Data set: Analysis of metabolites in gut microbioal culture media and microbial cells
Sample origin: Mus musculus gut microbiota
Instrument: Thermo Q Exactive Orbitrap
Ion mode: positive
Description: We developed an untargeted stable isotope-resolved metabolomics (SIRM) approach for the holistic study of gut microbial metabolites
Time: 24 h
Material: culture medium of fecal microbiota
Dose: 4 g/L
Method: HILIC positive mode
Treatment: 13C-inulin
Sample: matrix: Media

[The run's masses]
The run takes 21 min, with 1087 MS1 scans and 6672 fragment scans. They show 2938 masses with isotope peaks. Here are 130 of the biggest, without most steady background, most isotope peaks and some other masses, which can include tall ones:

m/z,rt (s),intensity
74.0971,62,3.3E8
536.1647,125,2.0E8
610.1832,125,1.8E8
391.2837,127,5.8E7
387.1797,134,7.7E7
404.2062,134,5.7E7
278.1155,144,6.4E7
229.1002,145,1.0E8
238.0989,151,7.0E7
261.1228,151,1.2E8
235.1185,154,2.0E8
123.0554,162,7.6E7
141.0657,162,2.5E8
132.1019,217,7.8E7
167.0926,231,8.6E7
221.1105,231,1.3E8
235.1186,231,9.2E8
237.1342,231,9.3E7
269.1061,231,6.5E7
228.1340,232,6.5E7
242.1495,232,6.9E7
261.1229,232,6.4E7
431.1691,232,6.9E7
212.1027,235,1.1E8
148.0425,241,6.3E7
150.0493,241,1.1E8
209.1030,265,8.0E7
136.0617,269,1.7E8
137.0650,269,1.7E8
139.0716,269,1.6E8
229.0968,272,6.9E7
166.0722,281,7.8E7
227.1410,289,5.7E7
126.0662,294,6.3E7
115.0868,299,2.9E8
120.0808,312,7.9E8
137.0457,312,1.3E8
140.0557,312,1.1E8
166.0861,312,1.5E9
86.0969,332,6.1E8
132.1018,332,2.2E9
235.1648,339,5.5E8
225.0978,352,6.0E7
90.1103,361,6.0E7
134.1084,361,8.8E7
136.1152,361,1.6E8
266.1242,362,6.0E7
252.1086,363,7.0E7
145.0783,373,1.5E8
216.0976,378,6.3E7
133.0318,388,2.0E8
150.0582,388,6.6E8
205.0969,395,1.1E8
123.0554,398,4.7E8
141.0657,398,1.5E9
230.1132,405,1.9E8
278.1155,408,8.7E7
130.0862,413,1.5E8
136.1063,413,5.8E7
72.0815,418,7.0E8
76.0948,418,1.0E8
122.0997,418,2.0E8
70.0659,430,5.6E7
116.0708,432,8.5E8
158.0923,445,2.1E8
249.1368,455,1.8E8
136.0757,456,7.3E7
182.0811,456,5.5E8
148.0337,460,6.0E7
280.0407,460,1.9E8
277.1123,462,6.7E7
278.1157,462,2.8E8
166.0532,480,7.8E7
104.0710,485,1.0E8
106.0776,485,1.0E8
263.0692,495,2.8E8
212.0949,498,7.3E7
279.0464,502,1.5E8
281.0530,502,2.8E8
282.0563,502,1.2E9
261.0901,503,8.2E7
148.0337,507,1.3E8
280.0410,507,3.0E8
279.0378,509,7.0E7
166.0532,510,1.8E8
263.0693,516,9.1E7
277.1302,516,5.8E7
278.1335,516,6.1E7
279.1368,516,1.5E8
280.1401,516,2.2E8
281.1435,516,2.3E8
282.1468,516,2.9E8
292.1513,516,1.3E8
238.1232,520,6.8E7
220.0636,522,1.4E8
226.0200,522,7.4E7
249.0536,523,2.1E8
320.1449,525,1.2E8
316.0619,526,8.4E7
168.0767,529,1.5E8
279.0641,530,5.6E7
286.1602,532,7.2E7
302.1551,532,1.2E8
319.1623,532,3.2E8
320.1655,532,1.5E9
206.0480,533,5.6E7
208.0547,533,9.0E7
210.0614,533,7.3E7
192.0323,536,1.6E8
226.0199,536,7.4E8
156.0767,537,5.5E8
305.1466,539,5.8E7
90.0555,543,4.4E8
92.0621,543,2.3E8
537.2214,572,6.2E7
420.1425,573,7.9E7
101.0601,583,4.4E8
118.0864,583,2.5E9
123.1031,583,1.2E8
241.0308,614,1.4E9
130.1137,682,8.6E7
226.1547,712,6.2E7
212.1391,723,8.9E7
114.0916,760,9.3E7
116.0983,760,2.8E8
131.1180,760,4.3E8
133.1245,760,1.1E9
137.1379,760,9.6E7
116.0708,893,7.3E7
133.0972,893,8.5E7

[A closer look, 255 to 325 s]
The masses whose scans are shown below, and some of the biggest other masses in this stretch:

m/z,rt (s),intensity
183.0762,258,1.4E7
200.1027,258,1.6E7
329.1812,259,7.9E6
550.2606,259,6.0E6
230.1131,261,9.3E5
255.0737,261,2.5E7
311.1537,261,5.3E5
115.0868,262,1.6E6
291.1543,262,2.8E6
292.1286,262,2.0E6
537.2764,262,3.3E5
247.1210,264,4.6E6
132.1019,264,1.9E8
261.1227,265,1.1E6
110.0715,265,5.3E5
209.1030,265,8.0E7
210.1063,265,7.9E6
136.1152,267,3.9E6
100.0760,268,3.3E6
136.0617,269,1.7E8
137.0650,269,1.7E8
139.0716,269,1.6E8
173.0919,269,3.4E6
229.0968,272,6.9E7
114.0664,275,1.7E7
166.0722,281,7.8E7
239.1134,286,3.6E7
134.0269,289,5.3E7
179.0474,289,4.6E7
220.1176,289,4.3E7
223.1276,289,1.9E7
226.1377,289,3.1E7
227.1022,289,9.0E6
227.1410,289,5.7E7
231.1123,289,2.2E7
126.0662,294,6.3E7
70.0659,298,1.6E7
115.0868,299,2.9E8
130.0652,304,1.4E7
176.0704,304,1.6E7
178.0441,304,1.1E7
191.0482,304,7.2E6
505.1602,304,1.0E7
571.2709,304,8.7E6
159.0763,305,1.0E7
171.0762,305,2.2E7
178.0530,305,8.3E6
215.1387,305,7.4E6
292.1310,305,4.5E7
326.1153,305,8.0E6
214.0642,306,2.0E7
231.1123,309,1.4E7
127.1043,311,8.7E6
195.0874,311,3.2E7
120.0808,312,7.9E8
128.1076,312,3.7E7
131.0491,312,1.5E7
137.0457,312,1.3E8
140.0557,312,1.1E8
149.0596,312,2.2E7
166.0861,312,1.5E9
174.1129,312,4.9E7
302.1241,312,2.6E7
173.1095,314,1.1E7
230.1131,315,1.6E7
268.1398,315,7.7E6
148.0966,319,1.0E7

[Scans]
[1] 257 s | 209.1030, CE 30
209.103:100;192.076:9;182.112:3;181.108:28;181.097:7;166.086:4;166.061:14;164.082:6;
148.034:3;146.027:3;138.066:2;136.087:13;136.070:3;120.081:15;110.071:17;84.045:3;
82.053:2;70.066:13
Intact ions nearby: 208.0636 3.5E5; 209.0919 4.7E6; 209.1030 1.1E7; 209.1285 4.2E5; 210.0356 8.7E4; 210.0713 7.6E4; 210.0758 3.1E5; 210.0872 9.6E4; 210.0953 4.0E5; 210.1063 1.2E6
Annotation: Ion C9H13N4O2+, likely [M+H]+ of C9H12N4O2; structure open. Likely class: Carboxylic acids and derivatives.
Fragment ions:
- 70.066 = C4H8N+
- 84.045 = C4H6NO+
- 110.071 = C5H8N3+
- 120.081 = C8H10N+
- 136.087 = C7H10N3+
- 138.066 = C6H8N3O+
- 164.082 = C8H10N3O+
- 166.061 = C7H8N3O2+
- 181.108 = C8H13N4O+
- 192.076 = C9H10N3O2+
- 209.103 = C9H13N4O2+ precursor

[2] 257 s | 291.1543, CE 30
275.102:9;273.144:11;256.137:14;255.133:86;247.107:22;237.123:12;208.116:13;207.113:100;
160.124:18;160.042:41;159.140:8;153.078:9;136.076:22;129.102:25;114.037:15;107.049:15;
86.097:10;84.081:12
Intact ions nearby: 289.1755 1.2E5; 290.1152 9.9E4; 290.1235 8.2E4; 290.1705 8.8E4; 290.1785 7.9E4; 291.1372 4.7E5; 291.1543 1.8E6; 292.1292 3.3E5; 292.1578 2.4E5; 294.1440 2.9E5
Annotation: Ion C12H23N2O6+, likely [M+H]+ of C12H22N2O6; structure open.
Fragment ions:
- 84.081 = C5H10N+
- 86.097 = C5H12N+
- 107.049 = C7H7O+
- 129.102 = C6H13N2O+
- 136.076 = C8H10NO+
- 207.113 = C11H15N2O2+
- 237.123 = C12H17N2O3+
- 255.133 = C12H19N2O4+
- 273.144 = C12H21N2O5+

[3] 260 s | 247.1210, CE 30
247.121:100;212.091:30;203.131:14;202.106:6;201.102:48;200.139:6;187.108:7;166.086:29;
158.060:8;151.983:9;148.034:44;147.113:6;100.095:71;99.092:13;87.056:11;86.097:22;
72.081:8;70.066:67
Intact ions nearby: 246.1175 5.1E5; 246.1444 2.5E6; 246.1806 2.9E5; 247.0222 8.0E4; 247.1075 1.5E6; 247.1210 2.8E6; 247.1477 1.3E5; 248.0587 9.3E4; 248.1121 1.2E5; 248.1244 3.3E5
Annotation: Mass differences fit CO2 to 203.131. Small ions: 147.113 C6H15N2O2+, 99.092 C5H11N2+, 87.056 C3H7N2O+, 86.097 C5H12N+, 72.081 C4H10N+, 70.066 C4H8N+. Often a marker: 86.097 (leucine or isoleucine immonium), 70.066 (proline immonium); isomers are possible.

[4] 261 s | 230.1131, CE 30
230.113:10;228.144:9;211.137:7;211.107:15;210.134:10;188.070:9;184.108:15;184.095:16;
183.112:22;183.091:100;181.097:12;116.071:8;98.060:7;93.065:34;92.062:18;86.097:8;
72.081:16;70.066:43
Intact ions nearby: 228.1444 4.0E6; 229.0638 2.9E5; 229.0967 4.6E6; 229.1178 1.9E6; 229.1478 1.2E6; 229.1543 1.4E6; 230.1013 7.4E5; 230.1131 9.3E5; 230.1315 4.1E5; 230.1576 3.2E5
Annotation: Tentative composition C9H16N3O4+. May be an in-source fragment. The spectrum may be mixed.

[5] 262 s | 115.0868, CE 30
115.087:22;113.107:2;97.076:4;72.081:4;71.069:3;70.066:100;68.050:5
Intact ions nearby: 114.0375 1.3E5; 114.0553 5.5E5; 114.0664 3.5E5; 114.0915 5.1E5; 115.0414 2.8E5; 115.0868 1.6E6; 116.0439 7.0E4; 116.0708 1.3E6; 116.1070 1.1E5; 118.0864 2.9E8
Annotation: Composition C5H11N2O+; not identified further. Likely class: Carboxylic acids and derivatives.
Fragment ions:
- 68.050 = C4H6N+
- 70.066 = C4H8N+
- 97.076 = C5H9N2+
- 115.087 = C5H11N2O+ precursor

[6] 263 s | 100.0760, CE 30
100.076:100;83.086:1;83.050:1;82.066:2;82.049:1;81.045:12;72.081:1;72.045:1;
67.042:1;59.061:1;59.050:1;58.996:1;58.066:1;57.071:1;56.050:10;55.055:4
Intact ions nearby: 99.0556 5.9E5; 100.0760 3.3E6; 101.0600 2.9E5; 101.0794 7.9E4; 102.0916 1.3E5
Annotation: Ion C5H10NO+, likely [M+H]+ of C5H9NO; structure open.
Fragment ions:
- 55.055 = C4H7+
- 56.050 = C3H6N+
- 57.071 = C4H9+
- 58.066 = C3H8N+
- 59.050 = C3H7O+
- 72.045 = C3H6NO+
- 72.081 = C4H10N+
- 82.066 = C5H8N+
- 100.076 = C5H10NO+ precursor

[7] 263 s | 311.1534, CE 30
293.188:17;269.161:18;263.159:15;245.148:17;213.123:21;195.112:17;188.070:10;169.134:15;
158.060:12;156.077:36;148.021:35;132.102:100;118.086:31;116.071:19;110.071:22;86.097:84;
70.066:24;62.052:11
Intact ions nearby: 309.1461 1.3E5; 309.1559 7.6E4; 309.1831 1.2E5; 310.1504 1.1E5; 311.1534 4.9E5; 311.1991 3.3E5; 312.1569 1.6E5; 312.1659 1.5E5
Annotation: Small ions: 156.077 C6H10N3O2+, 118.086 C5H12NO2+, 116.071 C5H10NO2+, 110.071 C5H8N3+, 86.097 C5H12N+, 70.066 C4H8N+. Often a marker: 110.071 (histidine immonium), 86.097 (leucine or isoleucine immonium), 70.066 (proline immonium); isomers are possible. Candidate ion formulas, none certain: C14H23N4O2S+ 0.08.

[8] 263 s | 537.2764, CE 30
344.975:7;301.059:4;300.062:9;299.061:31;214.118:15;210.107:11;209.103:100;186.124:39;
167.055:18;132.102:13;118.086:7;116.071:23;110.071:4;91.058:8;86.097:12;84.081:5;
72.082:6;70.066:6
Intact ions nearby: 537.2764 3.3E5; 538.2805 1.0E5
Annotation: Small ions: 118.086 C5H12NO2+, 116.071 C5H10NO2+, 86.097 C5H12N+, 72.082 C4H10N+, 70.066 C4H8N+.

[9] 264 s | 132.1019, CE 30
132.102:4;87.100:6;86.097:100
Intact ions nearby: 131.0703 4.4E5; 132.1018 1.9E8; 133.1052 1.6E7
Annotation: Ion C6H14NO2+, likely [M+H]+ of C6H13NO2; structure open. Likely class: Carboxylic acids and derivatives.
Fragment ions:
- 86.097 = C5H12N+
- 132.102 = C6H14NO2+ precursor
Ranked candidates for C6H13NO2 [M+H]+:
- Leucine, CC(C)CC(N)C(=O)O, p=18%
- Isoleucine, CCC(C)C(N)C(=O)O, p=6%
- none of these, p=76%

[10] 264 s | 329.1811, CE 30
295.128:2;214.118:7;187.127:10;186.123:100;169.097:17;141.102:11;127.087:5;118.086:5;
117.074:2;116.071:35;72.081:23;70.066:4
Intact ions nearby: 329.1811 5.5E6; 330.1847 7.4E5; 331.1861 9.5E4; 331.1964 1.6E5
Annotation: Tentatively Asn-Val-Pro, CC(C)C(NC(=O)C(N)CC(N)=O)C(=O)N1CCCC1C(=O)O or a related isomer (C14H24N4O5, [M+H]+). Likely class: Carboxylic acids and derivatives.
Fragment ions:
- 70.066 = C4H8N+
- 72.081 = C4H10N+
- 116.071 = C5H10NO2+
- 118.086 = C5H12NO2+
- 127.087 = C6H11N2O+
- 141.102 = C7H13N2O+
- 169.097 = C8H13N2O2+
- 186.123 = C8H16N3O2+
- 214.118 = C9H16N3O3+

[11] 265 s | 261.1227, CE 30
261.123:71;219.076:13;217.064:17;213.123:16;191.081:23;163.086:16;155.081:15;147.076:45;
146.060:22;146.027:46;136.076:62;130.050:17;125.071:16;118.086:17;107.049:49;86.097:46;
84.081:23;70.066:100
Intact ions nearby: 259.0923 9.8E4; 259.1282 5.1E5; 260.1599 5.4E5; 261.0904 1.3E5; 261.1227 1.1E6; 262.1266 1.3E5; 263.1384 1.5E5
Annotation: [M+H]+ of C14H16N2O3: cyclo(tyrosyl-prolyl), O=C1NC(Cc2ccc(O)cc2)C(=O)N2CCCC12, or an isomer much like it.
Fragment ions:
- 70.066 = C4H8N+
- 84.081 = C5H10N+
- 86.097 = C5H12N+
- 107.049 = C7H7O+
- 118.086 = C5H12NO2+
- 125.071 = C6H9N2O+
- 130.050 = C5H8NO3+
- 136.076 = C8H10NO+
- 146.060 = C9H8NO+
- 147.076 = C5H11N2O3+
- 155.081 = C7H11N2O2+
- 163.086 = C9H11N2O+
- 191.081 = C10H11N2O2+
- 219.076 = C11H11N2O3+
- 261.123 = C14H17N2O3+ precursor
Ranked candidates for C14H16N2O3 [M+H]+:
- cyclo(tyrosyl-prolyl), O=C1NC(Cc2ccc(O)cc2)C(=O)N2CCCC12, p=15%
- none of these, p=85%

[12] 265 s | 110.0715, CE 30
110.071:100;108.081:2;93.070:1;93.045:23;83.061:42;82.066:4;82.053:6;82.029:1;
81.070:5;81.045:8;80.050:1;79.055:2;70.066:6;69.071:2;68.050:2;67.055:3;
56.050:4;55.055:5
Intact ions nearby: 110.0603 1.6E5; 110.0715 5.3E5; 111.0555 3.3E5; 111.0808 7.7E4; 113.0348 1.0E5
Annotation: Composition C5H8N3+; not identified further. May be an in-source fragment.
Fragment ions:
- 55.055 = C4H7+
- 56.050 = C3H6N+
- 68.050 = C4H6N+
- 70.066 = C4H8N+
- 81.045 = C4H5N2+
- 83.061 = C4H7N2+
- 93.045 = C5H5N2+
- 110.071 = C5H8N3+ precursor

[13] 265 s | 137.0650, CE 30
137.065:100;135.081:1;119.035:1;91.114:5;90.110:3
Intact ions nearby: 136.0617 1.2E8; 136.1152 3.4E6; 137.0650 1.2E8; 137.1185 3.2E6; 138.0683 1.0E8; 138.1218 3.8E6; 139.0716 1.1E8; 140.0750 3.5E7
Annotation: Composition C5H6N5+; not identified further. What was isolated is the M+1 isotope of that ion.

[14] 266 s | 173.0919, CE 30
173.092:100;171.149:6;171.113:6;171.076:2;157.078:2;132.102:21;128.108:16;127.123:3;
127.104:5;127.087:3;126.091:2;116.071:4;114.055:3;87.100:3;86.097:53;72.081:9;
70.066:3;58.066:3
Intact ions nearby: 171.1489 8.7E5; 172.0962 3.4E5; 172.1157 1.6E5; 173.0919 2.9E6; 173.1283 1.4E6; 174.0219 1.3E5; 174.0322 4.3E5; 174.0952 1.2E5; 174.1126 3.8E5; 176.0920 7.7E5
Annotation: Ion C7H13N2O3+, likely [M+H]+ of C7H12N2O3; structure open.
Fragment ions:
- 58.066 = C3H8N+
- 70.066 = C4H8N+
- 72.081 = C4H10N+
- 86.097 = C5H12N+
- 114.055 = C5H8NO2+
- 116.071 = C5H10NO2+
- 127.087 = C6H11N2O+
- 173.092 = C7H13N2O3+ precursor

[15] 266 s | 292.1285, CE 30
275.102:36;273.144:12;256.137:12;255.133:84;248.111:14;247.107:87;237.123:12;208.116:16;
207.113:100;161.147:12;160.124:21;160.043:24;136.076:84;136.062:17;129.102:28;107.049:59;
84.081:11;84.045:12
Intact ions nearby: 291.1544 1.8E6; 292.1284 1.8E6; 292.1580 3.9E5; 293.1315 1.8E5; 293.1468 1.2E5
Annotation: Ion C14H18N3O4+, likely [M+H]+ of C14H17N3O4; structure open.
Fragment ions:
- 84.045 = C4H6NO+
- 84.081 = C5H10N+
- 107.049 = C7H7O+
- 129.102 = C6H13N2O+
- 136.076 = C8H10NO+
- 160.124 = C12H16+•
- 207.113 = C11H15N2O2+
- 237.123 = C12H17N2O3+
- 247.107 = C13H15N2O3+
- 275.102 = C14H15N2O4+
Ranked candidates for C14H17N3O4 [M+H]+:
- NC(=O)CCC1NC(=O)C(Cc2ccc(O)cc2)NC1=O (in silico), p=16%
- none of these, p=84%

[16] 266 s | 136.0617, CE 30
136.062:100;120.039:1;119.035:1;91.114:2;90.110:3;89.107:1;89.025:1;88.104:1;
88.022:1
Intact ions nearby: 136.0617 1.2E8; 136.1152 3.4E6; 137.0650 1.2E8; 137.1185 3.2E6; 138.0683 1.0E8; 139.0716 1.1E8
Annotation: Mass differences fit NH3 to 119.035.

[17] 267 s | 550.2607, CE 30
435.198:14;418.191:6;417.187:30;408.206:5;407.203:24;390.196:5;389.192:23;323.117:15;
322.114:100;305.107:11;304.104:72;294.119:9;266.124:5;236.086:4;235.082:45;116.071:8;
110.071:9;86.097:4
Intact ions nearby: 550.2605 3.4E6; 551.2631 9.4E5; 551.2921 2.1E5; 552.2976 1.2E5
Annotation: Small ions: 116.071 C5H10NO2+, 110.071 C5H8N3+.

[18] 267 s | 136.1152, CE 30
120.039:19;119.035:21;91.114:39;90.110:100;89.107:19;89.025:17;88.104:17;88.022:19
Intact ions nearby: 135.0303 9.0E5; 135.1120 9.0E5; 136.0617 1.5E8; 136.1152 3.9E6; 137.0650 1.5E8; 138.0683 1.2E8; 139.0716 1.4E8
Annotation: Mass differences fit CH2O2 to 90.110. The spectrum may be mixed.

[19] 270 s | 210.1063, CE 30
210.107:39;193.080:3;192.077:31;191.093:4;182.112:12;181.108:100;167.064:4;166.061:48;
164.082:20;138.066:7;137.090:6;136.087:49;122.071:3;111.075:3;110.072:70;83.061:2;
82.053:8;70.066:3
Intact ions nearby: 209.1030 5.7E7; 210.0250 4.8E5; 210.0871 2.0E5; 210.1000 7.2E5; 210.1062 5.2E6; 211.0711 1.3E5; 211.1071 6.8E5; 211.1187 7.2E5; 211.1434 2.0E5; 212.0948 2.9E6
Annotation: Ion C9H13N4O2+, likely [M+H]+ of C9H12N4O2; structure open. Likely class: Carboxylic acids and derivatives. What was isolated is the M+1 isotope of that ion.

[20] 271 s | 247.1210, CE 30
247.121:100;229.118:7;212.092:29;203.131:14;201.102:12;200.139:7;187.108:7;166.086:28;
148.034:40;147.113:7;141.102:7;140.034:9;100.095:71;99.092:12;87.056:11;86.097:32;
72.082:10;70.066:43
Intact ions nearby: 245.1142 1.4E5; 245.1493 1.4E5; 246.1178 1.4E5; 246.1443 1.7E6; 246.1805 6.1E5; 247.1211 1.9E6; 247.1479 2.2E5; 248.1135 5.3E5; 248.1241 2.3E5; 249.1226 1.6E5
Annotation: Mass differences fit CO2 to 203.131. Small ions: 147.113 C6H15N2O2+, 99.092 C5H11N2+, 87.056 C3H7N2O+, 86.097 C5H12N+, 72.082 C4H10N+, 70.066 C4H8N+. Often a marker: 86.097 (leucine or isoleucine immonium), 70.066 (proline immonium); isomers are possible.

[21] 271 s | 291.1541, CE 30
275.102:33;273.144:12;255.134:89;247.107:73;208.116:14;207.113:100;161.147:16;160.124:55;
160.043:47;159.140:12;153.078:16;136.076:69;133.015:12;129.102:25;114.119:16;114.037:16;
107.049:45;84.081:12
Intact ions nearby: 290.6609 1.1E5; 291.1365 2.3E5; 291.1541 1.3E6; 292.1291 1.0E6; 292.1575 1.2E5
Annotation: Ion C12H23N2O6+, likely [M+H]+ of C12H22N2O6; structure open.
Fragment ions:
- 84.081 = C5H10N+
- 107.049 = C7H7O+
- 129.102 = C6H13N2O+
- 136.076 = C8H10NO+
- 153.078 = C8H11NO2+•
- 207.113 = C11H15N2O2+
- 255.134 = C12H19N2O4+
- 273.144 = C12H21N2O5+

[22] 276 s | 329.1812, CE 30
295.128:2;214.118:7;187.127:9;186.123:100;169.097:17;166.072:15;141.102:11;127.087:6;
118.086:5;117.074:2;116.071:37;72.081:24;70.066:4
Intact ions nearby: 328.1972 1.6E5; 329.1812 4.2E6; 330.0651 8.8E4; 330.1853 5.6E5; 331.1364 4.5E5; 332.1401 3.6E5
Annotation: Tentatively Asn-Val-Pro, CC(C)C(NC(=O)C(N)CC(N)=O)C(=O)N1CCCC1C(=O)O or a related isomer (C14H24N4O5, [M+H]+). Likely class: Carboxylic acids and derivatives.
Fragment ions:
- 70.066 = C4H8N+
- 72.081 = C4H10N+
- 116.071 = C5H10NO2+
- 118.086 = C5H12NO2+
- 127.087 = C6H11N2O+
- 141.102 = C7H13N2O+
- 166.072 = C5H12NO5+
- 169.097 = C8H13N2O2+
- 186.123 = C8H16N3O2+
- 214.118 = C9H16N3O3+

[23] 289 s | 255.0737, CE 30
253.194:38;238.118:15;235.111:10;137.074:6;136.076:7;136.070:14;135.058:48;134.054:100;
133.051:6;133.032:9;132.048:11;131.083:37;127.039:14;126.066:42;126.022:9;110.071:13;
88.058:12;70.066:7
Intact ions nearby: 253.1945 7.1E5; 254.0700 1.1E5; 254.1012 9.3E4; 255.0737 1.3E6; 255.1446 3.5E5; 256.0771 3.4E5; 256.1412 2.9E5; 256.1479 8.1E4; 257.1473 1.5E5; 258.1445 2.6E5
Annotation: Small ions: 133.051 C6H5N4+, 126.066 C5H8N3O+, 110.071 C5H8N3+, 70.066 C4H8N+.

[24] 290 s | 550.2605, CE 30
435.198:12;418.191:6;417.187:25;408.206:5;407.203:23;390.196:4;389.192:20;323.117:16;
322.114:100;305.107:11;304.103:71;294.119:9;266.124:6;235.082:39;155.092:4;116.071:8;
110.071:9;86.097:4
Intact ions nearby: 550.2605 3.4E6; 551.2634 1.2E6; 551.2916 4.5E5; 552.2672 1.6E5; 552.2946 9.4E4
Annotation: Small ions: 116.071 C5H10NO2+, 110.071 C5H8N3+.

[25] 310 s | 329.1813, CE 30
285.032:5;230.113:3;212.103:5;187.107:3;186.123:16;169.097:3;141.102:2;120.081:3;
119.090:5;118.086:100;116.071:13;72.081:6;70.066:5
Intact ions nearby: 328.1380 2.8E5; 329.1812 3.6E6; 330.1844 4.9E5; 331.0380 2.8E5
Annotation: Tentatively Asn-Val-Pro, CC(C)C(NC(=O)C(N)CC(N)=O)C(=O)N1CCCC1C(=O)O or a related isomer (C14H24N4O5, [M+H]+). Likely class: Carboxylic acids and derivatives. A better scan would help confirm this.
Fragment ions:
- 70.066 = C4H8N+
- 72.081 = C4H10N+
- 116.071 = C5H10NO2+
- 118.086 = C5H12NO2+
- 186.123 = C8H16N3O2+
- 212.103 = C9H14N3O3+

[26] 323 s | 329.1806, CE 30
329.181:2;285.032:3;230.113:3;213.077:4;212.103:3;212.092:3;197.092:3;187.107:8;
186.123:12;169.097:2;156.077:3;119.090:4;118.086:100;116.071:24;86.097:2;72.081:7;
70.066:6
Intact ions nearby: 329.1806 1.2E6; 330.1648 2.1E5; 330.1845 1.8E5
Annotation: Small ions: 118.086 C5H12NO2+, 116.071 C5H10NO2+, 72.081 C4H10N+, 70.066 C4H8N+.

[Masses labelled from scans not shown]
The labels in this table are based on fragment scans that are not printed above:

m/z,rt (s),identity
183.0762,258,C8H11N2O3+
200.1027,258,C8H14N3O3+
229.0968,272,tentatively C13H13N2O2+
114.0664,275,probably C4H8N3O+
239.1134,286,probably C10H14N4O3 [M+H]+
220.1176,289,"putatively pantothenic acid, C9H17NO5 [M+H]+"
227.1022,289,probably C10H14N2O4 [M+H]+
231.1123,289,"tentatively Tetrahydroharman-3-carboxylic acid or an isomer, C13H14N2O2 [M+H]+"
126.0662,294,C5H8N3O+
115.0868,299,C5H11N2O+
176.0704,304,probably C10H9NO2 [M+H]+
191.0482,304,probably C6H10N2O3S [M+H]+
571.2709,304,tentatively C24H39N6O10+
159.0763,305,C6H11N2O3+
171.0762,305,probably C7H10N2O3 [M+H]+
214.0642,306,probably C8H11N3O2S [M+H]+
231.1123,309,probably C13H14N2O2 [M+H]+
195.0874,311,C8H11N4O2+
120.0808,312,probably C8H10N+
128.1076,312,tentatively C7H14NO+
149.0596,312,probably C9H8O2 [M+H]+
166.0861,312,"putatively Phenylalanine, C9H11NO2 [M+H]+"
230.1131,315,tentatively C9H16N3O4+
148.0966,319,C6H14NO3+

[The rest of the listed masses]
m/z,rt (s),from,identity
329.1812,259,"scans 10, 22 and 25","tentatively Asn-Val-Pro or an isomer, C14H24N4O5 [M+H]+"
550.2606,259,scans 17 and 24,unknown
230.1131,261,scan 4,tentatively C9H16N3O4+ (the spectrum may be mixed)
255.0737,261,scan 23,unknown
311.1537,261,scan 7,unknown
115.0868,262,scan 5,C5H11N2O+
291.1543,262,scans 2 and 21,probably C12H22N2O6 [M+H]+
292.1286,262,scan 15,probably C14H17N3O4 [M+H]+
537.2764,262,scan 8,unknown
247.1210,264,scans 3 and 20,unknown
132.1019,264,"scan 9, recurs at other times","probably C6H13NO2 [M+H]+ (perhaps background, or a peak's tail)"
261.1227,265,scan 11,"cyclo(tyrosyl-prolyl) or an isomer, C14H16N2O3 [M+H]+"
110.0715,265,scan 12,C5H8N3+
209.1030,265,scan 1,probably C9H12N4O2 [M+H]+
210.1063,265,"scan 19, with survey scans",probably an isotope peak of 209.1030
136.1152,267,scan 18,unknown
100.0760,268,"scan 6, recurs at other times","probably C5H9NO [M+H]+ (perhaps background, or a peak's tail)"
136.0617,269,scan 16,unknown
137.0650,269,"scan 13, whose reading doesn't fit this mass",unknown
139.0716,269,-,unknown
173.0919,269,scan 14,probably C7H12N2O3 [M+H]+
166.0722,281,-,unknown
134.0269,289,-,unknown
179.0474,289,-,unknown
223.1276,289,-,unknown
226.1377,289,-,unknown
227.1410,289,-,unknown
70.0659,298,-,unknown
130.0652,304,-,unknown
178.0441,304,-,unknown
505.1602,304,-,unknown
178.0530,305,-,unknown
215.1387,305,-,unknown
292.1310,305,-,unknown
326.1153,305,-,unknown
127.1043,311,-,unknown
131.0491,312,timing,probably [M+H-H2O]+ of the molecule that gives 149.0596 (C9H8O2)
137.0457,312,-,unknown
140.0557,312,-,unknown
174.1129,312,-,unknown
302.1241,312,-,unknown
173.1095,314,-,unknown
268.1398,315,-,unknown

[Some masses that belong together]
- At 312 s, 2 masses probably come from one molecule, C9H8O2: 149.0596 [M+H]+ and 131.0491 [M+H-H2O]+.